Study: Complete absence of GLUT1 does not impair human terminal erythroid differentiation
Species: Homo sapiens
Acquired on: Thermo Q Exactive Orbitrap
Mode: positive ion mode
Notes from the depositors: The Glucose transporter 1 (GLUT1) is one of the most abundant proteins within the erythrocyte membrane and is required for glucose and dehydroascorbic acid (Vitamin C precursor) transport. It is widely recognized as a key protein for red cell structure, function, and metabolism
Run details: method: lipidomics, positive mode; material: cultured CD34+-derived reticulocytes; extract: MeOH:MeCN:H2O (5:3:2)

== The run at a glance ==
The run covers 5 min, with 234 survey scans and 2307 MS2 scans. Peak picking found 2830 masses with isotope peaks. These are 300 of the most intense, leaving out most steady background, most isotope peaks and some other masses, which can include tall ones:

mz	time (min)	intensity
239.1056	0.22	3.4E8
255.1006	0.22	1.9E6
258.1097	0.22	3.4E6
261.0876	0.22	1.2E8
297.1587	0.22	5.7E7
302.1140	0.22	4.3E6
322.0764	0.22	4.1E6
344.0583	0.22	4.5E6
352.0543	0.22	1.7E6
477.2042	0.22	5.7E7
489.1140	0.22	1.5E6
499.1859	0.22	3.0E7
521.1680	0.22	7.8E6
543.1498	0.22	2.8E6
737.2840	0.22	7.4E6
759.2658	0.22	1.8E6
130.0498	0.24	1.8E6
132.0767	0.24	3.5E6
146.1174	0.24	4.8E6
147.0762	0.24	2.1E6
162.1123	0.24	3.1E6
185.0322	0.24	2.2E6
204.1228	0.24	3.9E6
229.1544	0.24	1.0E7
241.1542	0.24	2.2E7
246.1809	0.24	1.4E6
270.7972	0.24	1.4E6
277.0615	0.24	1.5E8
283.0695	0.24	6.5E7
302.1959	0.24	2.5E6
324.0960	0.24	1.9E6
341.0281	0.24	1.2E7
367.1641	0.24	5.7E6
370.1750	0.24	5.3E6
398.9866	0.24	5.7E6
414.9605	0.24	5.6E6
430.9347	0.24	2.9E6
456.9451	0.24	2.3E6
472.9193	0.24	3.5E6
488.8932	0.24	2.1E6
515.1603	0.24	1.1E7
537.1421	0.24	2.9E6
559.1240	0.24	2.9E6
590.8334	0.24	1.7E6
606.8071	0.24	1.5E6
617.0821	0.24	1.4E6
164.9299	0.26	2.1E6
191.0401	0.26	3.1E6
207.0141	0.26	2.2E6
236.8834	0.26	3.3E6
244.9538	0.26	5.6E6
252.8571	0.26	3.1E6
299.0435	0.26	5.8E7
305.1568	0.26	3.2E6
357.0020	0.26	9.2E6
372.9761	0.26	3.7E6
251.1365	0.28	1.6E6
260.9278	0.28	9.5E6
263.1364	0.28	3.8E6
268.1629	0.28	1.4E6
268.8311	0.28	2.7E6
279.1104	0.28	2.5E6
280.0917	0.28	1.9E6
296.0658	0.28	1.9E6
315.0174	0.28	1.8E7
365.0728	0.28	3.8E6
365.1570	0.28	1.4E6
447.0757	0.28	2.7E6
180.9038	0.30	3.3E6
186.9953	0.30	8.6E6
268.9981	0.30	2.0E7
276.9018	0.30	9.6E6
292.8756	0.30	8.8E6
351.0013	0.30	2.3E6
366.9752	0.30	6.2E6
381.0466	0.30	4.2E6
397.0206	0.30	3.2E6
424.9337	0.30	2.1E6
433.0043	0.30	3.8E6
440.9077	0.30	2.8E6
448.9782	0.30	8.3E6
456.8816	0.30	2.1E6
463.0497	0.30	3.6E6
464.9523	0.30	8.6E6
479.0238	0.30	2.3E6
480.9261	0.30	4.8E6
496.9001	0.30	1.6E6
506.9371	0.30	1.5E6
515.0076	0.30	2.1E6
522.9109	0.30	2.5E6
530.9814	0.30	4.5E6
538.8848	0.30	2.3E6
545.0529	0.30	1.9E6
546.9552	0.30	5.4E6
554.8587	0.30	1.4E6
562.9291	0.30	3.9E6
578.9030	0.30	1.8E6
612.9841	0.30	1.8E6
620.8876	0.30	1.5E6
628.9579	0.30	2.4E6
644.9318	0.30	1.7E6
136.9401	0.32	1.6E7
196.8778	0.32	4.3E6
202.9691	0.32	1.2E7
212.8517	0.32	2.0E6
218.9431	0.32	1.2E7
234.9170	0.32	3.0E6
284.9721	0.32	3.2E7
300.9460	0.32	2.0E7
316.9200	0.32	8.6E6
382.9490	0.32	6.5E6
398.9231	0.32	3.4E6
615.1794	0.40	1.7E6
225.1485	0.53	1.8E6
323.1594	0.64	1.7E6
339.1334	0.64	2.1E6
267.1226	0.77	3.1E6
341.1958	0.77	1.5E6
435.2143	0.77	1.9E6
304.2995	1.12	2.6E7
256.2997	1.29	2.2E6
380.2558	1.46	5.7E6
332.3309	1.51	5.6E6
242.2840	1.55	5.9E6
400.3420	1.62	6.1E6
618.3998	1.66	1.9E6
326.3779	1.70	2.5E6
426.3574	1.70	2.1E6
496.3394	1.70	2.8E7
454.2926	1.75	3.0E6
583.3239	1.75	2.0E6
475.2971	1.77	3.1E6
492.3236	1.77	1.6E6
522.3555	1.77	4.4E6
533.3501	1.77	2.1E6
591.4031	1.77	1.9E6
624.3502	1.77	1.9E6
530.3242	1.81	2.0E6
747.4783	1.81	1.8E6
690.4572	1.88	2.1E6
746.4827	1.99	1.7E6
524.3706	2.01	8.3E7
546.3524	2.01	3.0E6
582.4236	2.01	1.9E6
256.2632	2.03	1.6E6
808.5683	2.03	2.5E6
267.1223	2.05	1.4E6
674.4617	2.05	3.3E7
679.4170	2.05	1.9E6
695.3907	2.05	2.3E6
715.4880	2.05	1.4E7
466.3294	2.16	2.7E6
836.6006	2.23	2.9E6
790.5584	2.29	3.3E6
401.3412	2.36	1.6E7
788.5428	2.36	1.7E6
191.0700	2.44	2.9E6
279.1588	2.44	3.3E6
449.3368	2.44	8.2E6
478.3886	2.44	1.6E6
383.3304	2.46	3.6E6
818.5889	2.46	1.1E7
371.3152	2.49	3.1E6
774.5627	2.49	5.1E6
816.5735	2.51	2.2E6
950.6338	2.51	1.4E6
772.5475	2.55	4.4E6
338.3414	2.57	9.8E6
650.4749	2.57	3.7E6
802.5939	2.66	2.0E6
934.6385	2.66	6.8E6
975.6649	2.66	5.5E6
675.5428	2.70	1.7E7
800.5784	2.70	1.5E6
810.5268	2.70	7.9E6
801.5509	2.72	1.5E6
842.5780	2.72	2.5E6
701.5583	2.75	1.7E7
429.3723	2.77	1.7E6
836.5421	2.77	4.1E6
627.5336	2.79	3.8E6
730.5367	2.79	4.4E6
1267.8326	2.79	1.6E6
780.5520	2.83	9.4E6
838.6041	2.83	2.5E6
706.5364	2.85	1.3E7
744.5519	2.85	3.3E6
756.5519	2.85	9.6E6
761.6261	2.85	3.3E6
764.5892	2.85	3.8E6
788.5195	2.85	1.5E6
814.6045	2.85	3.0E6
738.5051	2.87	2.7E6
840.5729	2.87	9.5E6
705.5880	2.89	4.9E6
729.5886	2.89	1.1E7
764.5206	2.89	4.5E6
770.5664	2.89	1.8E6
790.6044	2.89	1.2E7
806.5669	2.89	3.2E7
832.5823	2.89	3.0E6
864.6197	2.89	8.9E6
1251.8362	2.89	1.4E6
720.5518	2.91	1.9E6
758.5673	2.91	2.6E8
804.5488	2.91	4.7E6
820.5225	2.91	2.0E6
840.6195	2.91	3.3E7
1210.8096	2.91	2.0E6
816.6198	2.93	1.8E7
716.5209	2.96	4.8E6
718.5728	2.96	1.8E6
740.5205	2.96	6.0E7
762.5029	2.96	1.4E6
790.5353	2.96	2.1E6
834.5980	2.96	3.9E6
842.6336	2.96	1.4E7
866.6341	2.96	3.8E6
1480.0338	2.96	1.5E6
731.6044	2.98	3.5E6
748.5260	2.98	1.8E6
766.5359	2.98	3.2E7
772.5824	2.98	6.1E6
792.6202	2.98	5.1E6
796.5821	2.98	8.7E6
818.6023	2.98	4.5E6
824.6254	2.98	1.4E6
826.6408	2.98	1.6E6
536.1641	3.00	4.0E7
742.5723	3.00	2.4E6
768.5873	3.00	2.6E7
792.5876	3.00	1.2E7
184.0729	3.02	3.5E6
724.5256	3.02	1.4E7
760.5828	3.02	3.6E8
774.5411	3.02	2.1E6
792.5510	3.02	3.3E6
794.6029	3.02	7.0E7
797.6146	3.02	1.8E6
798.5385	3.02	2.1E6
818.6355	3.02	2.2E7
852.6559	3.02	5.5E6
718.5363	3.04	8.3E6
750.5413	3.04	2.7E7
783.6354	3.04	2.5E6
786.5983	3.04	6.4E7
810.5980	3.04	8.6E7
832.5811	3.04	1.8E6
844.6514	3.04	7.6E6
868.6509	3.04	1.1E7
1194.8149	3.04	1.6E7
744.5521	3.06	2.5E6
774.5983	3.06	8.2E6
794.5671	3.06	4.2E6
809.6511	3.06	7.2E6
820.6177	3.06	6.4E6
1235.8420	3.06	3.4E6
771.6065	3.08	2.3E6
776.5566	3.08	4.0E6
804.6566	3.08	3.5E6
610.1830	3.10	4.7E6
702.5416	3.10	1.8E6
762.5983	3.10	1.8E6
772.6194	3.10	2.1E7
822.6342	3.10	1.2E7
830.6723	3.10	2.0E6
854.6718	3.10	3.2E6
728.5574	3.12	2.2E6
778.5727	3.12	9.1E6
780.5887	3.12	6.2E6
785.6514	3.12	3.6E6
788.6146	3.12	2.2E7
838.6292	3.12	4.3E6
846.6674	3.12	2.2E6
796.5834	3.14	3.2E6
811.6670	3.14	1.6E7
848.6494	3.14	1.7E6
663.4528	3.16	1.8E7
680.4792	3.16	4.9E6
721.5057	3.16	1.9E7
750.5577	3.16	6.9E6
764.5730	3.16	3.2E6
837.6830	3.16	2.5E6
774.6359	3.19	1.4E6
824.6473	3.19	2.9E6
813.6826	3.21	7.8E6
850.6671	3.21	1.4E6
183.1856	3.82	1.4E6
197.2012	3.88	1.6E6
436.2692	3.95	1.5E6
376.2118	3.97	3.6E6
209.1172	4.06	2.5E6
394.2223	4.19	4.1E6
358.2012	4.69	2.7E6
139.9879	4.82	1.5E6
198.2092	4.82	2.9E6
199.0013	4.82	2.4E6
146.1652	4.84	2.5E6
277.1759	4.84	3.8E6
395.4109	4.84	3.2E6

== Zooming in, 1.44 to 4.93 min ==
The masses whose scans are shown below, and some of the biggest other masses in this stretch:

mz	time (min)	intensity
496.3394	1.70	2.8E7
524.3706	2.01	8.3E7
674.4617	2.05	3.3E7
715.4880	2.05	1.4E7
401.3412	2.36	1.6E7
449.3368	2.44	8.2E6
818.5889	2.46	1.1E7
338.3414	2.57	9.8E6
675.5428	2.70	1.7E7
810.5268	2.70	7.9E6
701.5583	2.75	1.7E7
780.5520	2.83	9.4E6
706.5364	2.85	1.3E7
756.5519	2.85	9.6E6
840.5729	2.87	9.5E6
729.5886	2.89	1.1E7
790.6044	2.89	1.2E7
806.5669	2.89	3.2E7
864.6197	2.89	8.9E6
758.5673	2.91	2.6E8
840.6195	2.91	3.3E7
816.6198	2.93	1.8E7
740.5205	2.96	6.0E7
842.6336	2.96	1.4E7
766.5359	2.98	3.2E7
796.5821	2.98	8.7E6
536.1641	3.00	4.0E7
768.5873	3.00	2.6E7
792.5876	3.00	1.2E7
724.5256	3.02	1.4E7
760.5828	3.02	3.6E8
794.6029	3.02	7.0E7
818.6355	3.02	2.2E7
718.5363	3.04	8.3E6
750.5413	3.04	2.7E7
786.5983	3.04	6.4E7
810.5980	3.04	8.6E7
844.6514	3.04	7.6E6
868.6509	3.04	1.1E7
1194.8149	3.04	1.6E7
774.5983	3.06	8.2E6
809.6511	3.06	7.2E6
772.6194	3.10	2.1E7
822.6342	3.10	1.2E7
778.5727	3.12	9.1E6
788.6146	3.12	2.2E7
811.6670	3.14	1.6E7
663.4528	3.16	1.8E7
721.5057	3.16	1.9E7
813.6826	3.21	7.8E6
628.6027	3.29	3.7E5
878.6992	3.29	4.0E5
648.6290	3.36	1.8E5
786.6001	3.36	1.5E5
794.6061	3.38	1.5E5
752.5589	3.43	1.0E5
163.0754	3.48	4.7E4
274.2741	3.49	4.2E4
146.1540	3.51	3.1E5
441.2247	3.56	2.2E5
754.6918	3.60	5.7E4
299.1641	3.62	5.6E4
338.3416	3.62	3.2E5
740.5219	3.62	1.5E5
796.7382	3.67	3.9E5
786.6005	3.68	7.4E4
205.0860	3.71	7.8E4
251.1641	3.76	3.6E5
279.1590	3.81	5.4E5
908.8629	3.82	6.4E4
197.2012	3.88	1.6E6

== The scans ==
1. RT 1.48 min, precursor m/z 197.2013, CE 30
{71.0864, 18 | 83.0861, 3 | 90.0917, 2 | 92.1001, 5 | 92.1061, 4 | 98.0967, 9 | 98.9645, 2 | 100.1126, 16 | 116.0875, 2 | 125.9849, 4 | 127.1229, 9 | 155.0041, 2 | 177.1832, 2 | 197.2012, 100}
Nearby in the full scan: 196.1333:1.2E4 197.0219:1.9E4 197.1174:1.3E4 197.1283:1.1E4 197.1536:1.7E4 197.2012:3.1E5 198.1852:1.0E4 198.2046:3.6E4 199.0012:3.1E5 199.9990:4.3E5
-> The ion is C12H25N2+.
Fragment ions:
  71.0864: C5H11+
  83.0861: C6H11+
  98.0967: C6H12N+
  100.1126: C6H14N+
  127.1229: C7H15N2+
  197.2012: C12H25N2+ (precursor)

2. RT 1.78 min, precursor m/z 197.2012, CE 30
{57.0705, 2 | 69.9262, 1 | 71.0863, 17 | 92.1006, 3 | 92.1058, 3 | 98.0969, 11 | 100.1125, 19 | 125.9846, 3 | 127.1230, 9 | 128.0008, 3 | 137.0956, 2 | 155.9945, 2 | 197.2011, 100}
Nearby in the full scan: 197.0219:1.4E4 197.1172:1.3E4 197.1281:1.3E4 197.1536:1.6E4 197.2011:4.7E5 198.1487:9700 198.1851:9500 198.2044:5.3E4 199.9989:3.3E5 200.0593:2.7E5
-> The ion is C12H25N2+.
Fragment ions:
  57.0705: C4H9+
  71.0863: C5H11+
  98.0969: C6H12N+
  100.1125: C6H14N+
  127.1230: C7H15N2+
  197.2011: C12H25N2+ (precursor)

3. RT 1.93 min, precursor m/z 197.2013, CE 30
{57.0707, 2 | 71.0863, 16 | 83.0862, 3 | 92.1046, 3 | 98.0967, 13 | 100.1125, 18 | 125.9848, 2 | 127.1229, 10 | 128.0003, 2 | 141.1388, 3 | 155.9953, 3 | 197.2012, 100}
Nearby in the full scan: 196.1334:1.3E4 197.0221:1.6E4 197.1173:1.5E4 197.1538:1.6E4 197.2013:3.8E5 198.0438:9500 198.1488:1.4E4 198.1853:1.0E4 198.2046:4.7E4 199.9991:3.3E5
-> The ion is C12H25N2+.
Fragment ions:
  57.0707: C4H9+
  71.0863: C5H11+
  83.0862: C6H11+
  98.0967: C6H12N+
  100.1125: C6H14N+
  127.1229: C7H15N2+
  141.1388: C8H17N2+
  197.2012: C12H25N2+ (precursor)

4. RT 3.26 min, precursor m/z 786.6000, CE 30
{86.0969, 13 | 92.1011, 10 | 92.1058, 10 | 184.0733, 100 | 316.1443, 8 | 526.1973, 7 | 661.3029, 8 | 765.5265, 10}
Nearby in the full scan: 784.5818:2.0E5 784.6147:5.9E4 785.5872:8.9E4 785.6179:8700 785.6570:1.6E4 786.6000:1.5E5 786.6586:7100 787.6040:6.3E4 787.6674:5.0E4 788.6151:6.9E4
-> [M+H]+ of PC 36:2, C44H84NO8P (rule-based lipid annotation).
Fragment ions:
  86.0969: C5H12N+
  184.0733: C5H15NO4P+

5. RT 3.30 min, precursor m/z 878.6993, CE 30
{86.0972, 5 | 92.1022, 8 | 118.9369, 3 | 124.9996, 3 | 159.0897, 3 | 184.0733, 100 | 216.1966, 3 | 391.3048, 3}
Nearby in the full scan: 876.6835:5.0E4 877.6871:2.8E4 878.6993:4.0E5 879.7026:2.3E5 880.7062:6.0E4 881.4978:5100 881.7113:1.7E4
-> [M+H]+ of PC O-44:5, C52H96NO7P (rule-based lipid annotation). Sum composition; the individual chains are not resolved.
Fragment ions:
  86.0972: C5H12N+
  184.0733: C5H15NO4P+

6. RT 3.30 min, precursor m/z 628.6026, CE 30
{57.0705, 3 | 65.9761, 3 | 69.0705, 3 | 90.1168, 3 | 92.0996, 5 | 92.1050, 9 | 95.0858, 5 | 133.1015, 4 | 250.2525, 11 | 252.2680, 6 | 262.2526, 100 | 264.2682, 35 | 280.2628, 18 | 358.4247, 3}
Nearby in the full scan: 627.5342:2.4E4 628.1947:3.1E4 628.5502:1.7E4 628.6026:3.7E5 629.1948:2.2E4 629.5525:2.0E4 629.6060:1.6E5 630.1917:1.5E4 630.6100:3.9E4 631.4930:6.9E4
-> Fragments are those of a ceramide. Mass fits Cer 42:3;O2, C42H79NO3, as [M+H-H2O]+.
Fragment ions:
  95.0858: C7H11+

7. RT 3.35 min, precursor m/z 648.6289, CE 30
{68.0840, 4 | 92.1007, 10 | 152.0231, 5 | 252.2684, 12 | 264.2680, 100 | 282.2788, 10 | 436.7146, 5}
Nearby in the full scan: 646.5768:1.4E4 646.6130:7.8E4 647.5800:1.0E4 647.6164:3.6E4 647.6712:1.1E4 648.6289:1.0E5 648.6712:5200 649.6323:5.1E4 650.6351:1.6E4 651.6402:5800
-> Level 3: Cer 18:1;O2/24:1 | C42H81NO3 | [M+H]+.

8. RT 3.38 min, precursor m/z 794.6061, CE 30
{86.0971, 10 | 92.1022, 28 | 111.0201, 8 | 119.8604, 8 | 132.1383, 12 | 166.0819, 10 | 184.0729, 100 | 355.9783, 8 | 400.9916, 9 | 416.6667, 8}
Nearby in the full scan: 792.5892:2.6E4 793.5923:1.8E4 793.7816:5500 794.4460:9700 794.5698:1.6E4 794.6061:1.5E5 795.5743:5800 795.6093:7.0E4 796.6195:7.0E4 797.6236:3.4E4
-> Lipid: PC O-38:5 (C46H84NO7P, [M+H]+). Sum composition; the individual chains are not resolved.
Fragment ions:
  86.0971: C5H12N+
  111.0201: C2H8O3P+
  132.1383: C7H18NO+

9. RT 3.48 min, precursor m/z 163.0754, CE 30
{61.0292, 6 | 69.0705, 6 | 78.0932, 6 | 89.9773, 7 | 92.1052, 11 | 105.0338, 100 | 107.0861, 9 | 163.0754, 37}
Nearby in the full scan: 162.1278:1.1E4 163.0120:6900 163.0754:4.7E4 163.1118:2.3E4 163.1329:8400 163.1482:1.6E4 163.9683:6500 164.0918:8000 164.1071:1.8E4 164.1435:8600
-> C10H11O2+; most likely C10H10O2 as [M+H]+. No structure assigned. The spectrum may be mixed.
Fragment ions:
  61.0292: C2H5O2+
  105.0338: C7H5O+
  107.0861: C8H11+
  163.0754: C10H11O2+ (precursor)
Possible structures for C10H10O2 [M+H]+ (probability):
  Allyl benzoate, C=CCOC(=O)c1ccccc1, p=0.38
  1-(7-methoxycyclohepta-1,3,4,6-tetraen-1-yl)ethanone, COC1=CC=C=CC=C1C(C)=O, p=0.11
  1-hexa-1,3,5-triynoxybutan-2-ol, C#CC#CC#COCC(O)CC, p=0.10
  not listed, p=0.41

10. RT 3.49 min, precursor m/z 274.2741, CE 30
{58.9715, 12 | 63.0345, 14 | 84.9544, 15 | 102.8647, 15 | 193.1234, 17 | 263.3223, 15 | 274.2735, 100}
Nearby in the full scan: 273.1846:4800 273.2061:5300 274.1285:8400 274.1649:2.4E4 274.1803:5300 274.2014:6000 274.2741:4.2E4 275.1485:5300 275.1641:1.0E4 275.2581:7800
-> Best ion formula, uncertain: C16H36NO2+. The spectrum may be mixed.

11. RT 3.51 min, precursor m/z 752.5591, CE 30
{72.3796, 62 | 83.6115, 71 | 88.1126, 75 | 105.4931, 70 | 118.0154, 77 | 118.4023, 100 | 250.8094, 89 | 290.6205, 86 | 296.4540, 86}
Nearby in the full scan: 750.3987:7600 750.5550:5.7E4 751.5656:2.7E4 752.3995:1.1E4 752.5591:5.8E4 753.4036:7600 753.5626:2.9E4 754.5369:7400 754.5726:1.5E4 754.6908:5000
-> Best ion formula, uncertain: C43H79NO7P+. This scan alone may not settle the call. Some main peaks are unassigned, so the spectrum may be mixed.

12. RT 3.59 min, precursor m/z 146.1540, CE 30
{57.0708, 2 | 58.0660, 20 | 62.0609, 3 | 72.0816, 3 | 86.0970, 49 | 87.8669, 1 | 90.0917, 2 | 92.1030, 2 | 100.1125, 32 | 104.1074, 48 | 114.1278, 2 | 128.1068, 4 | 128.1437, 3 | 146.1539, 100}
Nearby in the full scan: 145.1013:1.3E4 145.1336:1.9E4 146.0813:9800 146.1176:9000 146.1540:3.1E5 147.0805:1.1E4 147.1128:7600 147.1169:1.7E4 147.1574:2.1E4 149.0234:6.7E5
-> C8H20NO+; most likely C8H19NO as [M+H]+. No structure assigned. Likely class: Organonitrogen compounds.
Fragment ions:
  58.0660: C3H8N+
  62.0609: C2H8NO+
  72.0816: C4H10N+
  86.0970: C5H12N+
  90.0917: C4H12NO+
  100.1125: C6H14N+
  104.1074: C5H14NO+
  114.1278: C7H16N+
  128.1437: C8H18N+
  146.1539: C8H20NO+ (precursor)
Possible structures for C8H19NO [M+H]+ (probability):
  N-ethyl-N-propylpropan-1-amine oxide, CCC[N+]([O-])(CC)CCC, p=0.31
  CCCC[N+](C)([O-])CCC (in silico), p=0.06
  not listed, p=0.63

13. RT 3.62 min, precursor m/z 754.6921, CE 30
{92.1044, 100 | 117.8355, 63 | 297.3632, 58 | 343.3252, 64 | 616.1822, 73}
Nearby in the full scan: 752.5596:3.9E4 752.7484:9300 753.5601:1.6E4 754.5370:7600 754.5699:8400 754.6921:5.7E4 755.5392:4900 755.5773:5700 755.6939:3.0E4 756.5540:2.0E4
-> Best ion formula, uncertain: C46H92NO6+. This scan alone may not settle the call. Some main peaks are unassigned, so the spectrum may be mixed.

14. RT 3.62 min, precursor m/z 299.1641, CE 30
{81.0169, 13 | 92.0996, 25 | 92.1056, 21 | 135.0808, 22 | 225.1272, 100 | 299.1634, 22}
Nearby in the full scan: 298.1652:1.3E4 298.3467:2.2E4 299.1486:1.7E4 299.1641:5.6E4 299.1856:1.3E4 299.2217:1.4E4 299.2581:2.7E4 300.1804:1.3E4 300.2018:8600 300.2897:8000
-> Best ion formula, uncertain: C19H23O3+. The spectrum may be mixed.

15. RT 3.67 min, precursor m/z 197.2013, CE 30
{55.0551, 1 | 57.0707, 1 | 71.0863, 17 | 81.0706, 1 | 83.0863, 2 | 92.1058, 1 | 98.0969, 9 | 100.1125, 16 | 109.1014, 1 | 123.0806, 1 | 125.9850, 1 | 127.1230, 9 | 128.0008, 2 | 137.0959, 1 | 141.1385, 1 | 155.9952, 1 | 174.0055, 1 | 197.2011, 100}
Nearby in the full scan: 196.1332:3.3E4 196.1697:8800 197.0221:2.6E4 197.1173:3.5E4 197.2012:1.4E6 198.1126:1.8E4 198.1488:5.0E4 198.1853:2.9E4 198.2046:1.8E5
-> The ion is C12H25N2+.
Fragment ions:
  55.0551: C4H7+
  57.0707: C4H9+
  71.0863: C5H11+
  81.0706: C6H9+
  83.0863: C6H11+
  98.0969: C6H12N+
  100.1125: C6H14N+
  109.1014: C8H13+
  127.1230: C7H15N2+
  141.1385: C8H17N2+
  197.2011: C12H25N2+ (precursor)

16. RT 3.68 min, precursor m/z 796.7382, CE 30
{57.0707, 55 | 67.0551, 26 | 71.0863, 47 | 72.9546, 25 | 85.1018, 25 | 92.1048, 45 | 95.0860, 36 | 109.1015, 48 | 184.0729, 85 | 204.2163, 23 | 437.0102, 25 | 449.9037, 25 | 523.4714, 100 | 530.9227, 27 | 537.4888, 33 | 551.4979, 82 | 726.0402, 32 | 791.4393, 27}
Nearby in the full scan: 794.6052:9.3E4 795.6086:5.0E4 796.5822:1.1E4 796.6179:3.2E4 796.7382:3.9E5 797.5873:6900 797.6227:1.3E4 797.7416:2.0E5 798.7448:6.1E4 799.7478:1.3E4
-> Level 3: TG 46:0 | C49H94O6 | [M+NH4]+. Sum composition; the individual chains are not resolved.
Fragment ions:
  57.0707: C4H9+
  67.0551: C5H7+
  71.0863: C5H11+
  85.1018: C6H13+
  95.0860: C7H11+
  109.1015: C8H13+
  537.4888: C34H65O4+

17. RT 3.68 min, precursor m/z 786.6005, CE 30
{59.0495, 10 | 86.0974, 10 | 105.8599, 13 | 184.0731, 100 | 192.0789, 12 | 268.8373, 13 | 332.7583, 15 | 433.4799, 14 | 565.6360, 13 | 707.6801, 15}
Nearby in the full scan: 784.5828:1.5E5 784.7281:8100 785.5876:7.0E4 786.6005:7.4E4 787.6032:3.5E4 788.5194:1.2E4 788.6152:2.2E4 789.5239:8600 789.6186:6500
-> PC 36:2, C44H84NO8P, [M+H]+; phosphatidylcholine by its class-specific fragments. Sum composition; the individual chains are not resolved.
Fragment ions:
  59.0495: C3H7O+
  86.0974: C5H12N+
  184.0731: C5H15NO4P+
  192.0789: C7H15NO3P+
  433.4799: C31H61+

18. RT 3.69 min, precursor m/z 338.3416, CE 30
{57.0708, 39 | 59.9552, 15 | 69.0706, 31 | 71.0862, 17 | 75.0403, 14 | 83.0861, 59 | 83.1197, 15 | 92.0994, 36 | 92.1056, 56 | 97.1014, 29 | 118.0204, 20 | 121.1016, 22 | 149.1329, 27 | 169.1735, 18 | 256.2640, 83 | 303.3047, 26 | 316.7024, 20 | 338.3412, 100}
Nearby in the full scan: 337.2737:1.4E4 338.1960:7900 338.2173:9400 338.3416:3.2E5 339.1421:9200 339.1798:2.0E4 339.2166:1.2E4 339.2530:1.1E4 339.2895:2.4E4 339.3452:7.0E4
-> The ion is C22H44NO+.
Fragment ions:
  57.0708: C4H9+
  69.0706: C5H9+
  71.0862: C5H11+
  83.0861: C6H11+
  97.1014: C7H13+
  121.1016: C9H13+
  149.1329: C11H17+
  256.2640: C16H34NO+
  303.3047: C22H39+
  338.3412: C22H44NO+ (precursor)
Possible structures for C22H43NO [M+H]+ (probability):
  N-cyclohexylhexadecanamide, CCCCCCCCCCCCCCCC(=O)NC1CCCCC1, p=0.10
  not listed, p=0.90

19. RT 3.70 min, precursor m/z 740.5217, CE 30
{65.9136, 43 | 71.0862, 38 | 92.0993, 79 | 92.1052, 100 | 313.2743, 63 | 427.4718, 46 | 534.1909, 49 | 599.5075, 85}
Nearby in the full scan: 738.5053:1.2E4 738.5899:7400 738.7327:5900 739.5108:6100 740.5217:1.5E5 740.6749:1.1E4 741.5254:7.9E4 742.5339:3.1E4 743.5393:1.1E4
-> Lipid: PE 36:4 (C41H74NO8P, [M+H]+).
Fragment ions:
  71.0862: C5H11+
  313.2743: C19H37O3+
  599.5075: C39H67O4+

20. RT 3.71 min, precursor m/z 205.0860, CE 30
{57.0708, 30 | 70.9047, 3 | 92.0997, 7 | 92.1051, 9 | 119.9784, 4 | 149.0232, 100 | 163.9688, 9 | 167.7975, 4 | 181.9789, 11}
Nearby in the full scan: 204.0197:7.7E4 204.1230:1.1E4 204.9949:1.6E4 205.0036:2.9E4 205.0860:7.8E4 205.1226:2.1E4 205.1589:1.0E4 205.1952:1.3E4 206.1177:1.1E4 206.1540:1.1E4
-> [M+H-H2O]+ of C12H14O4; a weak lead is Monobutyl phthalate, CCCCOC(=O)c1ccccc1C(=O)O or something close to it. Likely class: Benzene and substituted derivatives. The spectrum may be mixed.
Fragment ions:
  57.0708: C4H9+
  149.0232: C8H5O3+
Possible structures for C12H14O4 [M+H-H2O]+ (probability):
  Monobutyl phthalate, CCCCOC(=O)c1ccccc1C(=O)O, p=0.40
  not listed, p=0.60

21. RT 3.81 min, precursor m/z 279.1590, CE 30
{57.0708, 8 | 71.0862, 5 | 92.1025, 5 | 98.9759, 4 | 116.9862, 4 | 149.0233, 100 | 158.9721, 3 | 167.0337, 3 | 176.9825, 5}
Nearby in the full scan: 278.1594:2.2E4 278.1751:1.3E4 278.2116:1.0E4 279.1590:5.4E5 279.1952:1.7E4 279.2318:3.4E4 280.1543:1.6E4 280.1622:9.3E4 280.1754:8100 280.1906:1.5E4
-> [M+H]+ of C16H22O4; best candidate, uncertain: MEHP, CCCCC(CC)COC(=O)c1ccccc1C(=O)O. Likely class: Benzene and substituted derivatives.
Fragment ions:
  57.0708: C4H9+
  71.0862: C5H11+
  149.0233: C8H5O3+
Possible structures for C16H22O4 [M+H]+ (probability):
  MEHP, CCCCC(CC)COC(=O)c1ccccc1C(=O)O, p=0.55
  Dibutyl phthalate, CCCCOC(=O)c1ccccc1C(=O)OCCCC, p=0.08
  Octyl hydrogen phthalate, CCCCCCCCOC(=O)c1ccccc1C(=O)O, p=0.06
  Diisobutyl phthalate, CC(C)COC(=O)c1ccccc1C(=O)OCC(C)C, p=0.04
  not listed, p=0.27

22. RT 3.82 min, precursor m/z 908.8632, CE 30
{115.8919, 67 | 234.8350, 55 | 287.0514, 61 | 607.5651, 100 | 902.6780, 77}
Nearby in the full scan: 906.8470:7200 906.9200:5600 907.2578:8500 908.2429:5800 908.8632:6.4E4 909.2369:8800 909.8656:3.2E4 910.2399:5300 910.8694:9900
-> triacylglycerol; TG 54:0; C57H110O6; [M+NH4]+. Sum composition; the individual chains are not resolved.

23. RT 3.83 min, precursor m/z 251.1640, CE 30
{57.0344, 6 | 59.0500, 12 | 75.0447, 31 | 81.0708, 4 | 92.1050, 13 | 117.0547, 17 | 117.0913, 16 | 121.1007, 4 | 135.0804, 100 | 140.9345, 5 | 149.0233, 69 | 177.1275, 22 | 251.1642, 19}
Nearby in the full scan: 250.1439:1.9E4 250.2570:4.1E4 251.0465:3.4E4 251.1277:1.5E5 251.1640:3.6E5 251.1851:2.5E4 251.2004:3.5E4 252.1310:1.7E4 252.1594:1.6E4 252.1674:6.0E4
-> The ion is C15H23O3+. May be an in-source fragment.
Fragment ions:
  57.0344: C3H5O+
  59.0500: C3H7O+
  75.0447: C3H7O2+
  117.0547: C5H9O3+
  117.0913: C6H13O2+
  135.0804: C9H11O+
  177.1275: C12H17O+
  251.1642: C15H23O3+ (precursor)

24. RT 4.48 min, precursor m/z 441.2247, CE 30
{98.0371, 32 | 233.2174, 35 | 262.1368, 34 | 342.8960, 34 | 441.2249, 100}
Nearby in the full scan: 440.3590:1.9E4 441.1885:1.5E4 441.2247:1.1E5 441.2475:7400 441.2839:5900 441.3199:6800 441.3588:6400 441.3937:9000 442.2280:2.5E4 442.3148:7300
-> The ion is C24H34NaO6+. This ion alone may not settle the call.

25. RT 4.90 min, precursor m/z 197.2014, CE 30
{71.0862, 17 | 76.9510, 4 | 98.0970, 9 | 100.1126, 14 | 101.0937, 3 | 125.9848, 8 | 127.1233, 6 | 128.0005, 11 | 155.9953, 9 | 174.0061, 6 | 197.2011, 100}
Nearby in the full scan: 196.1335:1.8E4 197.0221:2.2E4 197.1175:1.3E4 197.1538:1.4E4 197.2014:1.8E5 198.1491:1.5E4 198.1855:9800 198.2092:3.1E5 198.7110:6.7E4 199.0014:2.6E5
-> The ion is C12H25N2+. This scan alone may not settle the call.
Fragment ions:
  71.0862: C5H11+
  98.0970: C6H12N+
  100.1126: C6H14N+
  127.1233: C7H15N2+
  197.2011: C12H25N2+ (precursor)

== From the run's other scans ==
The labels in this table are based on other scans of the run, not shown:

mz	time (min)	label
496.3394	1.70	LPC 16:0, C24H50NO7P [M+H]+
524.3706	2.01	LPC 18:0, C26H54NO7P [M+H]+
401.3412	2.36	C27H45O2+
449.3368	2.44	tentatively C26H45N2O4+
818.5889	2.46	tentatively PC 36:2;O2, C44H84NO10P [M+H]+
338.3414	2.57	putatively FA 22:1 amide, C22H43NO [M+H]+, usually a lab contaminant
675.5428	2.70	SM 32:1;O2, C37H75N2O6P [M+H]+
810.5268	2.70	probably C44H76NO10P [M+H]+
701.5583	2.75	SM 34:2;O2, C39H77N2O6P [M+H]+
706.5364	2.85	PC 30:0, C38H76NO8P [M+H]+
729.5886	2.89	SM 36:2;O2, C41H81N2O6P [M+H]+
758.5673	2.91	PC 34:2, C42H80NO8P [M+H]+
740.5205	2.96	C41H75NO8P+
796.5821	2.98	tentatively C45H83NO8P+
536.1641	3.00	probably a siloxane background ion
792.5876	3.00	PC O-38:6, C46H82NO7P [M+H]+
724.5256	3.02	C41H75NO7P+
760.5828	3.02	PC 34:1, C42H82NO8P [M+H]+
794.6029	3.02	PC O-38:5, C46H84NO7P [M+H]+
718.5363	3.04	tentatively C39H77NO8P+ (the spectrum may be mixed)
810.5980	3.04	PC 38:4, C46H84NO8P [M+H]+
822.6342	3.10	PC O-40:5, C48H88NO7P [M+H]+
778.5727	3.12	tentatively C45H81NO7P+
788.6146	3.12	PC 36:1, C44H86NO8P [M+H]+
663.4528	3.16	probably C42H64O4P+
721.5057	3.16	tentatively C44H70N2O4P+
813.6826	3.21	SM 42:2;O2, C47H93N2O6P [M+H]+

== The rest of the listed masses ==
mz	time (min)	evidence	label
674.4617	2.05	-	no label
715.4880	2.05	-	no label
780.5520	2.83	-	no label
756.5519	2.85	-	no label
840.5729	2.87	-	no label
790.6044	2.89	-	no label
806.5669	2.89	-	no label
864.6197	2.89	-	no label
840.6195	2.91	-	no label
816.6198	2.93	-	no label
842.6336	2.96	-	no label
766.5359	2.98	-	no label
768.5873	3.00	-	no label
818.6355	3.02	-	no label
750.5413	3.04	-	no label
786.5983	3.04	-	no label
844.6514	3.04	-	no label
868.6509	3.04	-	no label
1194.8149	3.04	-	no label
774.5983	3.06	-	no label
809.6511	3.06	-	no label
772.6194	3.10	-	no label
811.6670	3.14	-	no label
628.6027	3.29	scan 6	Cer 42:3;O2, C42H79NO3 [M+H-H2O]+
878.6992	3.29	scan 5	PC O-44:5, C52H96NO7P [M+H]+
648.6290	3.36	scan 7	Cer 18:1;O2/24:1, C42H81NO3 [M+H]+
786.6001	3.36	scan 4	PC 36:2, C44H84NO8P [M+H]+
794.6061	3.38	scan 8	PC O-38:5, C46H84NO7P [M+H]+
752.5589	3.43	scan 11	tentatively C43H79NO7P+ (the spectrum may be mixed)
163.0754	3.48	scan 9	probably C10H10O2 [M+H]+ (the spectrum may be mixed)
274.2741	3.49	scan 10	tentatively C16H36NO2+ (the spectrum may be mixed)
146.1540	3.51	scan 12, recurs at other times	probably C8H19NO [M+H]+ (perhaps background, or a peak's tail)
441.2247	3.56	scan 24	probably C24H34NaO6+
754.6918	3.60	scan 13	tentatively C46H92NO6+ (the spectrum may be mixed)
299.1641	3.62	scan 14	tentatively C19H23O3+ (the spectrum may be mixed)
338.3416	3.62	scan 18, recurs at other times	C22H44NO+ (perhaps background, or a peak's tail)
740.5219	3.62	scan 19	PE 36:4, C41H74NO8P [M+H]+
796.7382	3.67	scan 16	TG 46:0, C49H94O6 [M+NH4]+
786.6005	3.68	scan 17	PC 36:2, C44H84NO8P [M+H]+
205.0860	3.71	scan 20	tentatively Monobutyl phthalate or an isomer, C12H14O4 [M+H-H2O]+ (the spectrum may be mixed), usually a lab contaminant
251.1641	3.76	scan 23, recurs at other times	C15H23O3+ (perhaps background, or a peak's tail)
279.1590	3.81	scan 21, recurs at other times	tentatively MEHP, C16H22O4 [M+H]+, usually a lab contaminant (perhaps background, or a peak's tail)
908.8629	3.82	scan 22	TG 54:0, C57H110O6 [M+NH4]+
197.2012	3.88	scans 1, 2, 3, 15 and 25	C12H25N2+